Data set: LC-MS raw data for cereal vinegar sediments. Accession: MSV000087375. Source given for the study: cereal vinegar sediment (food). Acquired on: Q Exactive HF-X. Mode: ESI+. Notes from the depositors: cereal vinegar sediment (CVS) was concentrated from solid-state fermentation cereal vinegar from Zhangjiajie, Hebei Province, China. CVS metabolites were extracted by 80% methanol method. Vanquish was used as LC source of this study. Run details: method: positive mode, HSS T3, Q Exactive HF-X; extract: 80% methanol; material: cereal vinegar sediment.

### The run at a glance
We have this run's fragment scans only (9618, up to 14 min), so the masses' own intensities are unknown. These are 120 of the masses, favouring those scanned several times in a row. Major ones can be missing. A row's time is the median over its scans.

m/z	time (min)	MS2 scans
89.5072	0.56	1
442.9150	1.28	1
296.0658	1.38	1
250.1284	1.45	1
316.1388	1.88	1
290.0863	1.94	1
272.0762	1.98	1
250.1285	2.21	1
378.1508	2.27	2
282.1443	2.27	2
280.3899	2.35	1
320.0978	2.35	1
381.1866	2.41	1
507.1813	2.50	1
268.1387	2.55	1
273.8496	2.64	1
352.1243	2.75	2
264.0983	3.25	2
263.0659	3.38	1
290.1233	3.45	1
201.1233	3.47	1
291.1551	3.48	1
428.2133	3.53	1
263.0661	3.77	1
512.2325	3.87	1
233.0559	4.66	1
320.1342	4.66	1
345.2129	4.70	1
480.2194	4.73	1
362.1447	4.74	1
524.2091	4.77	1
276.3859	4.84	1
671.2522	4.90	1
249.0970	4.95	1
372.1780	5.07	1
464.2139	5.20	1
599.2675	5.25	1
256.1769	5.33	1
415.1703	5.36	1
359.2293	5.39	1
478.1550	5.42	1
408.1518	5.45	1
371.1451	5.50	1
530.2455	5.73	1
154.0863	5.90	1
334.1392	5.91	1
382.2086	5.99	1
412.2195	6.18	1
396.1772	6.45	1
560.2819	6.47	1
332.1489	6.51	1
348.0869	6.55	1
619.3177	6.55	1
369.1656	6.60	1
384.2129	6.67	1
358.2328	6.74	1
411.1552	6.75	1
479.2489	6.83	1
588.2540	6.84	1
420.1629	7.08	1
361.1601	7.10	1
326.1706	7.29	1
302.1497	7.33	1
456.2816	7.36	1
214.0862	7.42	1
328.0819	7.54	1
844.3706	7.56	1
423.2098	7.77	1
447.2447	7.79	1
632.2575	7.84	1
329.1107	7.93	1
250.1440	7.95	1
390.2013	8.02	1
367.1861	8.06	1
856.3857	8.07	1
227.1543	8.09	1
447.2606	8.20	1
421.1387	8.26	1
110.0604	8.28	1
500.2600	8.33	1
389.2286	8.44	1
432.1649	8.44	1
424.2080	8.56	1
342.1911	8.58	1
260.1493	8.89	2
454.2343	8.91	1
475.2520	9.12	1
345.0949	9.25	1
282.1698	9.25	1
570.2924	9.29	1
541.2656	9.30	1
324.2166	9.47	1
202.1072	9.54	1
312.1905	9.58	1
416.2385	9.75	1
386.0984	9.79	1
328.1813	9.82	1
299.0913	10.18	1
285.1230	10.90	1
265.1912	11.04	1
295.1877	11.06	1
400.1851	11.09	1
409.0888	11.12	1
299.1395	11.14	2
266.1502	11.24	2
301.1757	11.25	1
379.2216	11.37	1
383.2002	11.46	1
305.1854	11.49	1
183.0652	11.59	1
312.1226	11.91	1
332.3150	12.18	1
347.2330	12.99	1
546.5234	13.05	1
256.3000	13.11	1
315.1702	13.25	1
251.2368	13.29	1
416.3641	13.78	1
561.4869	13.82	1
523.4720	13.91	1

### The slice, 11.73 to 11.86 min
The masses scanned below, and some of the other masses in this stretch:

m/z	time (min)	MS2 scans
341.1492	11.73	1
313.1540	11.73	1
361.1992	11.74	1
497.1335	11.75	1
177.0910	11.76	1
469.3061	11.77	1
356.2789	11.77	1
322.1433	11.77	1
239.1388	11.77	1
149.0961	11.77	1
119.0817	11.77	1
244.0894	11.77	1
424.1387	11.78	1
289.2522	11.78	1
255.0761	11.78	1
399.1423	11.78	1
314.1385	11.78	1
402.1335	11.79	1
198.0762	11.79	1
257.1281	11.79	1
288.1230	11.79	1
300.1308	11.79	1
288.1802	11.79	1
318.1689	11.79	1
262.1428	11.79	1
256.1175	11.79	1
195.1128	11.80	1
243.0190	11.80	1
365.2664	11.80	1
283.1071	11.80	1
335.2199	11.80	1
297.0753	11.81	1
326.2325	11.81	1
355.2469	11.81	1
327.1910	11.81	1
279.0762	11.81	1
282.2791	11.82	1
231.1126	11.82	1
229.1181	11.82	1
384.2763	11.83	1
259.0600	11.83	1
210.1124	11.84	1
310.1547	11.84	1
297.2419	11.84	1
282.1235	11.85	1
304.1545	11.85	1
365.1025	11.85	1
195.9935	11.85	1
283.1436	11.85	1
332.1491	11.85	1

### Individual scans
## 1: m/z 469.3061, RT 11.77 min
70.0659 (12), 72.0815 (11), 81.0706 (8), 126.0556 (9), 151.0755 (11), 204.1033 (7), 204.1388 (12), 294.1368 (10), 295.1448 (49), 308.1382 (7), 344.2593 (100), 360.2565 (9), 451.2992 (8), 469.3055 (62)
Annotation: Tentative composition C28H41N2O4+. (p = 0.63).
Assigned peaks: 70.0659 = C4H8N+ | 72.0815 = C4H10N+ | 81.0706 = C6H9+ | 126.0556 = C6H8NO2+ | 151.0755 = C9H11O2+ | 204.1033 = C12H14NO2+ | 204.1388 = C13H18NO+ | 295.1448 = C18H19N2O2+ | 344.2593 = C22H34NO2+ | 451.2992 = C28H39N2O3+ | 469.3055 = C28H41N2O4+ precursor

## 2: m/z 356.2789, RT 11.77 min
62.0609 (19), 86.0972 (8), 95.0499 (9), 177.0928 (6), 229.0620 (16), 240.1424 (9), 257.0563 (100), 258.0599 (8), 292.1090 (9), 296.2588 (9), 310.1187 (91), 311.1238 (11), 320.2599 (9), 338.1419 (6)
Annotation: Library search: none. Formula: undetermined. Low-mass fragments fit 95.0499 C6H7O+, 86.0972 C5H12N+, 62.0609 C2H8NO+.

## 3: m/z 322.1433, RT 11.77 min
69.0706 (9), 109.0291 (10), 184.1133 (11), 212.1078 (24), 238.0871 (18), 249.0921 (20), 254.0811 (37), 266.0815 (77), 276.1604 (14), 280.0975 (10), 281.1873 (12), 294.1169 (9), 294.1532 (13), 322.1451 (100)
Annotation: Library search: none. Candidate ion formulas, none certain: C12H24N3O5S+ 0.10. Losses from the precursor: C3H6 to 280.0975, C4H8 to 266.0815, C5H8 to 254.0811. Low-mass fragments fit 109.0291 C6H5O2+, 69.0706 C5H9+.

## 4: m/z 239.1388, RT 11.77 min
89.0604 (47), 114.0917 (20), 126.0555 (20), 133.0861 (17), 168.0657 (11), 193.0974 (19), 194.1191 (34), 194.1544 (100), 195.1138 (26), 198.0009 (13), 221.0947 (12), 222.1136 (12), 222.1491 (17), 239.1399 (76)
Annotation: Tentative composition C12H19N2O3+. (p = 0.54).
Assigned peaks: 114.0917 = C6H12NO+ | 126.0555 = C6H8NO2+ | 168.0657 = C8H10NO3+ | 193.0974 = C10H13N2O2+ | 194.1191 = C11H16NO2+ | 195.1138 = C10H15N2O2+ | 222.1136 = C12H16NO3+ | 239.1399 = C12H19N2O3+ precursor

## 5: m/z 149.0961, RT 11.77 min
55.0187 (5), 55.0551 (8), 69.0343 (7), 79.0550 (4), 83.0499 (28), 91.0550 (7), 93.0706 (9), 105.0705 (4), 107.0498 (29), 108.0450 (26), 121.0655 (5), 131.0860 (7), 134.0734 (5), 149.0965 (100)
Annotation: The ion is C10H13O+. (p = 1.00).
Assigned peaks: 55.0187 = C3H3O+ | 55.0551 = C4H7+ | 69.0343 = C4H5O+ | 79.0550 = C6H7+ | 83.0499 = C5H7O+ | 91.0550 = C7H7+ | 93.0706 = C7H9+ | 105.0705 = C8H9+ | 107.0498 = C7H7O+ | 121.0655 = C8H9O+ | 131.0860 = C10H11+ | 134.0734 = C9H10O+• | 149.0965 = C10H13O+ precursor

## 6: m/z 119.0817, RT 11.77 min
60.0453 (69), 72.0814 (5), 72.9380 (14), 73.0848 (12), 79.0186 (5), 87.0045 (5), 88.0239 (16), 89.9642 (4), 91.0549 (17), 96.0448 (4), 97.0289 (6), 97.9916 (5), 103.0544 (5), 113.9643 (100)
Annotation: Tentative composition C4H11N2O2+. This ion alone may not settle the call. Much of the strong signal is not assigned to this ion.

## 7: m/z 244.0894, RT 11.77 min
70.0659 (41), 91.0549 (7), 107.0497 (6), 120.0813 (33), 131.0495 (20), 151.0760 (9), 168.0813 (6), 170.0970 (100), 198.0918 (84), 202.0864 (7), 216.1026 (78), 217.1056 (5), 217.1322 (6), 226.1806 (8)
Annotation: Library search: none. Formula: undetermined. Low-mass fragments fit 170.0970 C12H12N+, 91.0549 C7H7+.

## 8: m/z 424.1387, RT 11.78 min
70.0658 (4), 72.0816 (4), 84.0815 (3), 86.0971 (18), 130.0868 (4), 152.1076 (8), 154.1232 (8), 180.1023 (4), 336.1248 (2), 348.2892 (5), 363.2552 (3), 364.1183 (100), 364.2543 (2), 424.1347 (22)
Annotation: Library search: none. Candidate ion formulas, none certain: C23H22NO7+ 0.88; C15H26N3O9S+ 0.10. Under C23H22NO7+: assigned product ions: 364.1183 C21H18NO5+, 180.1023 C10H14NO2+, 152.1076 C9H14NO+, 130.0868 C6H12NO2+, 86.0971 C5H12N+, 72.0816 C4H10N+. Losses from the precursor: C2H4O2 to 364.1183.

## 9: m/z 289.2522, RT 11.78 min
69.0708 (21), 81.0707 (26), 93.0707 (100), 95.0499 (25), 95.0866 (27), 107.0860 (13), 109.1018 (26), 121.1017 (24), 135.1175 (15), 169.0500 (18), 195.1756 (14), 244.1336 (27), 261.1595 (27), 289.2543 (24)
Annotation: Level 4: C20H33O+.
Assigned peaks: 69.0708 = C5H9+ | 81.0707 = C6H9+ | 93.0707 = C7H9+ | 95.0499 = C6H7O+ | 95.0866 = C7H11+ | 107.0860 = C8H11+ | 109.1018 = C8H13+ | 121.1017 = C9H13+ | 135.1175 = C10H15+ | 195.1756 = C13H23O+ | 289.2543 = C20H33O+ precursor

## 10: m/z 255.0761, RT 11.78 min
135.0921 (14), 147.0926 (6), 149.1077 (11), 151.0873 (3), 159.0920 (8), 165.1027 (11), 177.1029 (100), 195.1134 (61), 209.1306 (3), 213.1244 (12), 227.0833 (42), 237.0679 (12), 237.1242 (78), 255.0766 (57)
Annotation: Tentative composition C14H11N2O3+. This spectrum alone may not be enough to confirm it. Much of the strong signal is not assigned to this ion.

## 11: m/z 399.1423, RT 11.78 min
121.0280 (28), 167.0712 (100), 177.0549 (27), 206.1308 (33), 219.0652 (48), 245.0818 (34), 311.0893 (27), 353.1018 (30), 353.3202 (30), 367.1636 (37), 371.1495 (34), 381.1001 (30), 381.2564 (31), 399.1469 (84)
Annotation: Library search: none. Formula: undetermined. Losses from the precursor: CO to 371.1495, C2H6O to 353.1018.

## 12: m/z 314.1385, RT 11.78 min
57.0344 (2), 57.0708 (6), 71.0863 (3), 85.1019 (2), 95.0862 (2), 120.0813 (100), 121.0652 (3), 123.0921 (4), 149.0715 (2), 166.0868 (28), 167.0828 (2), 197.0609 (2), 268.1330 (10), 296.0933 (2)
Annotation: Ion C18H20NO4+, likely [M+H]+ of C18H19NO4; structure open. (p = 0.95). Likely class: Carboxylic acids and derivatives.
Structure candidates for C18H19NO4 [M+H]+, most likely first: O=C(NC(Cc1ccccc1)C(=O)O)C(O)Cc1ccccc1 (in silico), p=14% | O=C(O)C(Cc1ccccc1)NC1OC(=O)C2C3C=CC(C3)C12, p=5% | not listed, p=81%
Assigned peaks: 57.0708 = C4H9+ | 120.0813 = C8H10N+ | 166.0868 = C9H12NO2+

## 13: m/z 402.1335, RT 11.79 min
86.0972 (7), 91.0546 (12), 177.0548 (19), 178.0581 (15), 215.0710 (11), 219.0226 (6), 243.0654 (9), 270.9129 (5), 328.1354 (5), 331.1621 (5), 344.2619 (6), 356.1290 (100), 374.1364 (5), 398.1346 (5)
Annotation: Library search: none. Candidate ion formulas, none certain: C24H20NO5+ 0.73; C16H24N3O7S+ 0.26. The first would be C24H19NO5 as [M+H]+. Under C24H20NO5+: assigned product ions: 356.1290 C23H18NO3+, 328.1354 C22H18NO2+, 243.0654 C14H11O4+, 215.0710 C13H11O3+, 177.0548 C10H9O3+, 91.0546 C7H7+. Losses from the precursor: CH2O2 to 356.1290.

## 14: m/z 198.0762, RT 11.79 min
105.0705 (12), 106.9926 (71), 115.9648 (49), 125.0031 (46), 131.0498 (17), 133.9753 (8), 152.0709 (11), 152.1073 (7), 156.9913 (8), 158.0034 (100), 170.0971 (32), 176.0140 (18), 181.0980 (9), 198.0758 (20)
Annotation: Tentative composition C9H12NO4+. A better scan would help confirm this. Much of the strong signal is not assigned to this ion.

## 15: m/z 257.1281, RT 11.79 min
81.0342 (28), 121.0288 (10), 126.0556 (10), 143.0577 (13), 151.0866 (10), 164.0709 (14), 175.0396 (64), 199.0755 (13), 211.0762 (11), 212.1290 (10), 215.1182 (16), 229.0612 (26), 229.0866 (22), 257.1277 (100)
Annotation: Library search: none. Formula: undetermined. Losses from the precursor: C2H2O to 215.1182. Low-mass fragments fit 126.0556 C6H8NO2+, 81.0342 C5H5O+.

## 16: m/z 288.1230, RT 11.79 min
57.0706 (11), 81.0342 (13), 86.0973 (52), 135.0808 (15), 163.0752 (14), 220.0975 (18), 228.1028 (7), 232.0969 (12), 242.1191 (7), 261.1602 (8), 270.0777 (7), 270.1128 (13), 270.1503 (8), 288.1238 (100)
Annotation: The ion is C16H18NO4+. (p = 0.97).
Assigned peaks: 57.0706 = C4H9+ | 81.0342 = C5H5O+ | 86.0973 = C5H12N+ | 135.0808 = C9H11O+ | 163.0752 = C10H11O2+ | 220.0975 = C12H14NO3+ | 228.1028 = C14H14NO2+ | 242.1191 = C15H16NO2+ | 270.1128 = C16H16NO3+ | 288.1238 = C16H18NO4+ precursor

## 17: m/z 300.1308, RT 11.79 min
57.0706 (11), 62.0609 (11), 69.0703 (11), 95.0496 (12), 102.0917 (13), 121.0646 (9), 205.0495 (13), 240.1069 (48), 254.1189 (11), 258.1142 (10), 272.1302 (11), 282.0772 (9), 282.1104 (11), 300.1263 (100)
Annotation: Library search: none. Formula: undetermined. Low-mass fragments fit 102.0917 C5H12NO+, 95.0496 C6H7O+, 69.0703 C5H9+, 62.0609 C2H8NO+, 57.0706 C4H9+.

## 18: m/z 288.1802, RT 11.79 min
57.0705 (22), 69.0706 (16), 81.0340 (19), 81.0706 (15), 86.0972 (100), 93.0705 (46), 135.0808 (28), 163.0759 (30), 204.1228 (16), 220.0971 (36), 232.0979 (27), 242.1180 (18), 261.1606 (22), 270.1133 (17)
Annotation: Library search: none. Formula: undetermined. Low-mass fragments fit 93.0705 C7H9+, 86.0972 C5H12N+, 81.0706 C6H9+, 81.0340 C5H5O+, 69.0706 C5H9+, 57.0705 C4H9+. Commonly read as 86.0972 (leucine or isoleucine immonium), though other structures fit.

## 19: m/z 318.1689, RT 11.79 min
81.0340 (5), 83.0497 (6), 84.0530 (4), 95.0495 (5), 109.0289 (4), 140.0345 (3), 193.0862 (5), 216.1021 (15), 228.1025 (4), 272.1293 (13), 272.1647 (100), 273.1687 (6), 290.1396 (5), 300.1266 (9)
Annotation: The ion is C18H24NO4+. (p = 0.99).
Assigned peaks: 81.0340 = C5H5O+ | 83.0497 = C5H7O+ | 95.0495 = C6H7O+ | 109.0289 = C6H5O2+ | 193.0862 = C11H13O3+ | 216.1021 = C13H14NO2+ | 228.1025 = C14H14NO2+ | 272.1293 = C16H18NO3+ | 272.1647 = C17H22NO2+ | 290.1396 = C16H20NO4+

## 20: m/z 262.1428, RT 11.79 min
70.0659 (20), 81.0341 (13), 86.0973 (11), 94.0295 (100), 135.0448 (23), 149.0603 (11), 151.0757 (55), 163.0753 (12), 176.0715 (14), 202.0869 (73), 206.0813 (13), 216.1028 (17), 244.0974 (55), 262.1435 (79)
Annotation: The ion is C15H20NO3+. (p = 0.95).
Assigned peaks: 70.0659 = C4H8N+ | 81.0341 = C5H5O+ | 86.0973 = C5H12N+ | 94.0295 = C5H4NO+ | 135.0448 = C8H7O2+ | 149.0603 = C9H9O2+ | 151.0757 = C9H11O2+ | 163.0753 = C10H11O2+ | 176.0715 = C10H10NO2+ | 202.0869 = C12H12NO2+ | 206.0813 = C11H12NO3+ | 216.1028 = C13H14NO2+ | 262.1435 = C15H20NO3+ precursor

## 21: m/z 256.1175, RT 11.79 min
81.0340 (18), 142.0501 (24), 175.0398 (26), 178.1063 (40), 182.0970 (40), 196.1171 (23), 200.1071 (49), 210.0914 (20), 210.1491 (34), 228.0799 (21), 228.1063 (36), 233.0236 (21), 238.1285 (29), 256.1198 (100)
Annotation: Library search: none. Formula: undetermined. Low-mass fragments fit 142.0501 C6H8NO3+, 81.0340 C5H5O+.

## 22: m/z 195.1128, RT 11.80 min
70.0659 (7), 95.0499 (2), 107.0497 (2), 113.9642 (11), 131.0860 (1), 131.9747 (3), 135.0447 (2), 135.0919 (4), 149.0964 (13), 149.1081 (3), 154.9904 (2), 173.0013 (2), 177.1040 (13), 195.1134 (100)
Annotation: Ion C10H15N2O2+, likely [M+H]+ of C10H14N2O2; structure open. (p = 0.78).
Assigned peaks: 70.0659 = C4H8N+ | 95.0499 = C6H7O+ | 107.0497 = C7H7O+ | 135.0447 = C8H7O2+ | 135.0919 = C8H11N2+ | 149.1081 = C9H13N2+ | 177.1040 = C10H13N2O+ | 195.1134 = C10H15N2O2+ precursor

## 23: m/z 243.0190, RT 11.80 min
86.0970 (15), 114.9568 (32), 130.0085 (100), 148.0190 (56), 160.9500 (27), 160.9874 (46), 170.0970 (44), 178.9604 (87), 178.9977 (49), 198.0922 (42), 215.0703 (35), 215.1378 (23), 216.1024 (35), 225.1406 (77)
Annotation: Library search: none. Formula: undetermined.

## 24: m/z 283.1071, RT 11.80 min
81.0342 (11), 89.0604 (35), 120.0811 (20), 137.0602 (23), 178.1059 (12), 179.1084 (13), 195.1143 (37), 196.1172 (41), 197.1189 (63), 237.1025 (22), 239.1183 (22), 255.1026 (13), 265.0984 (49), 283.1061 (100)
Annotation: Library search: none. Formula: undetermined. Losses from the precursor: H2O to 265.0984, CO2 to 239.1183, CH2O2 to 237.1025. Low-mass fragments fit 120.0811 C8H10N+, 89.0604 C4H9O2+, 81.0342 C5H5O+. Commonly read as 120.0811 (phenylalanine immonium), 89.0604 (polyethylene glycol unit), though other structures fit.

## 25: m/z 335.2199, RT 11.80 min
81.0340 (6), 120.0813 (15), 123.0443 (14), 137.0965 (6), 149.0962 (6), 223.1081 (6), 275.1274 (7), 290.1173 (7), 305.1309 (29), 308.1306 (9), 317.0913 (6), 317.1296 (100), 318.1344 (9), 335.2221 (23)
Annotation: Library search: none. Formula: undetermined. Low-mass fragments fit 137.0965 C9H13O+, 123.0443 C7H7O2+, 120.0813 C8H10N+, 81.0340 C5H5O+. Commonly read as 120.0813 (phenylalanine immonium), though other structures fit.

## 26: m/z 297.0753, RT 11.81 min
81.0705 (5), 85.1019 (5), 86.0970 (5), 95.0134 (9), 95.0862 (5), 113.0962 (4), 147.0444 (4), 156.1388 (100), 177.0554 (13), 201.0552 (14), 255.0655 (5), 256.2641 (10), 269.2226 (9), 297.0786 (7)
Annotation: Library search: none. Formula: undetermined. Low-mass fragments fit 95.0134 C5H3O2+, 85.1019 C6H13+.

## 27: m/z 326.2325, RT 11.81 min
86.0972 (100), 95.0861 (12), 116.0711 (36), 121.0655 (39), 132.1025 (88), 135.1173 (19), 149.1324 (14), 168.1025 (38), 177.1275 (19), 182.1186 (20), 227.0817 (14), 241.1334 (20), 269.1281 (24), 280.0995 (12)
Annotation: Ion C18H32NO4+, likely [M+H]+ of C18H31NO4; structure open. (p = 0.85). Likely class: Carboxylic acids and derivatives.
Assigned peaks: 86.0972 = C5H12N+ | 95.0861 = C7H11+ | 116.0711 = C5H10NO2+ | 121.0655 = C8H9O+ | 132.1025 = C6H14NO2+ | 135.1173 = C10H15+ | 149.1324 = C11H17+ | 168.1025 = C9H14NO2+ | 177.1275 = C12H17O+ | 182.1186 = C10H16NO2+

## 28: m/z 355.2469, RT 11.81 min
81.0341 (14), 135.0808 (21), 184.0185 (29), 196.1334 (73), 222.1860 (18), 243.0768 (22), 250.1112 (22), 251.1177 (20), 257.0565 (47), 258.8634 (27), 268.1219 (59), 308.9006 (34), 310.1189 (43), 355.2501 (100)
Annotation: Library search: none. Formula: undetermined. Low-mass fragments fit 135.0808 C9H11O+, 81.0341 C5H5O+.

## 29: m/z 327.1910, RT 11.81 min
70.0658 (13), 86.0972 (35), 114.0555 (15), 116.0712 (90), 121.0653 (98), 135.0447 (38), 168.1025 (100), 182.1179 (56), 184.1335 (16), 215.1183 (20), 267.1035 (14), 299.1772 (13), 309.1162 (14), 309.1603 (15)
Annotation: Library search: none. Candidate ion formulas, none certain: C16H27N2O5+ 0.49. Low-mass fragments fit 121.0653 C8H9O+, 116.0712 C5H10NO2+, 114.0555 C5H8NO2+, 86.0972 C5H12N+, 70.0658 C4H8N+. Commonly read as 86.0972 (leucine or isoleucine immonium), though other structures fit.

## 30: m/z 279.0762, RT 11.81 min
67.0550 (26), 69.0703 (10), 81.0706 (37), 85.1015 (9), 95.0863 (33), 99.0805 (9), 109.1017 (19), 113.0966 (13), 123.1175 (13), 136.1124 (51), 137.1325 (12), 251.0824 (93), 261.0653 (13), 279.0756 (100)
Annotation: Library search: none. Formula: undetermined. Losses from the precursor: CO to 251.0824. Low-mass fragments fit 113.0966 C7H13O+, 99.0805 C6H11O+, 95.0863 C7H11+, 85.1015 C6H13+, 81.0706 C6H9+, 69.0703 C5H9+, 67.0550 C5H7+.

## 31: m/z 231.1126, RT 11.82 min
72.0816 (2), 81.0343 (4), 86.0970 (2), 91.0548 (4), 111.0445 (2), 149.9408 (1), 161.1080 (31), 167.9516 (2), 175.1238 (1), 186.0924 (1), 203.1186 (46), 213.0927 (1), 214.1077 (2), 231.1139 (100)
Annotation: The ion is C13H15N2O2+. (p = 0.97).
Assigned peaks: 72.0816 = C4H10N+ | 81.0343 = C5H5O+ | 91.0548 = C7H7+ | 111.0445 = C6H7O2+ | 161.1080 = C10H13N2+ | 203.1186 = C12H15N2O+ | 231.1139 = C13H15N2O2+ precursor

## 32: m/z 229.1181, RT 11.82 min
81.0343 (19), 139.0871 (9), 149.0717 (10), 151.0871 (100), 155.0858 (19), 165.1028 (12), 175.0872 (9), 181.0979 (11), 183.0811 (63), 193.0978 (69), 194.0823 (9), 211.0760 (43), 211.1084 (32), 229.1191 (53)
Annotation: Ion C10H17N2O4+, likely [M+H]+ of C10H16N2O4; structure open. (p = 0.98). Likely class: Diazines.
Assigned peaks: 81.0343 = C5H5O+ | 139.0871 = C7H11N2O+ | 149.0717 = C8H9N2O+ | 151.0871 = C8H11N2O+ | 165.1028 = C9H13N2O+ | 175.0872 = C10H11N2O+ | 181.0979 = C9H13N2O2+ | 193.0978 = C10H13N2O2+ | 194.0823 = C10H12NO3+ | 211.1084 = C10H15N2O3+ | 229.1191 = C10H17N2O4+ precursor

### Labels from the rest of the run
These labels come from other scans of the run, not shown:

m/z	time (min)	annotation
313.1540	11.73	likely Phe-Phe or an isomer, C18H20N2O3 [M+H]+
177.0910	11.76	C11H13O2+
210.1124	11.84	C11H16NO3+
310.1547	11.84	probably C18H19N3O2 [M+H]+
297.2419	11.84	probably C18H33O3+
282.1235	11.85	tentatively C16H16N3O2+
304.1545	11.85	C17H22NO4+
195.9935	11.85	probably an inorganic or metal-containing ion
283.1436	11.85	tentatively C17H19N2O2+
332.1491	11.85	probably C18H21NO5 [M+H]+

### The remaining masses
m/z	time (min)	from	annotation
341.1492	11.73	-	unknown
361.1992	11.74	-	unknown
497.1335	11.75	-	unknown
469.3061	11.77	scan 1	tentatively C28H41N2O4+
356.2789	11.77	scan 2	unknown
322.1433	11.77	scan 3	unknown
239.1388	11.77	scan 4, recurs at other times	tentatively C12H19N2O3+ (perhaps background, or a peak's tail)
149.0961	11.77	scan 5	C10H13O+
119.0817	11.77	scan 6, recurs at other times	tentatively C4H11N2O2+ (the spectrum may be mixed) (perhaps background, or a peak's tail)
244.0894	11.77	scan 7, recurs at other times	unknown (perhaps background, or a peak's tail)
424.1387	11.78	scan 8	unknown
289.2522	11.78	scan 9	C20H33O+
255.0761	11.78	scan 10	tentatively C14H11N2O3+ (the spectrum may be mixed)
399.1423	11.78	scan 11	unknown
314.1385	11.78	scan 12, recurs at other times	probably C18H19NO4 [M+H]+ (perhaps background, or a peak's tail)
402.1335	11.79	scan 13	unknown
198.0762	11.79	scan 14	tentatively C9H12NO4+ (the spectrum may be mixed)
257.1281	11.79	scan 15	unknown
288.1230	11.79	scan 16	C16H18NO4+
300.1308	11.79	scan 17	unknown
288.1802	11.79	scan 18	unknown
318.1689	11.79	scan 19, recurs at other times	C18H24NO4+ (perhaps background, or a peak's tail)
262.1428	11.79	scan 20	C15H20NO3+
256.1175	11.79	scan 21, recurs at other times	unknown (perhaps background, or a peak's tail)
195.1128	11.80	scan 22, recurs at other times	probably C10H14N2O2 [M+H]+ (perhaps background, or a peak's tail)
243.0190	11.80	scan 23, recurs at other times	unknown (perhaps background, or a peak's tail)
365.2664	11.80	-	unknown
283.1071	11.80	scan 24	unknown
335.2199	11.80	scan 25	unknown
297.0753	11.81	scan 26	unknown
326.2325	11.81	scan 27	probably C18H31NO4 [M+H]+
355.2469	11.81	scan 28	unknown
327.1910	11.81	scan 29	unknown
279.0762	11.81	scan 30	unknown
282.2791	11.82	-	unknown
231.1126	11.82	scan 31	C13H15N2O2+
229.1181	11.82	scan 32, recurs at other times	probably C10H16N2O4 [M+H]+ (perhaps background, or a peak's tail)
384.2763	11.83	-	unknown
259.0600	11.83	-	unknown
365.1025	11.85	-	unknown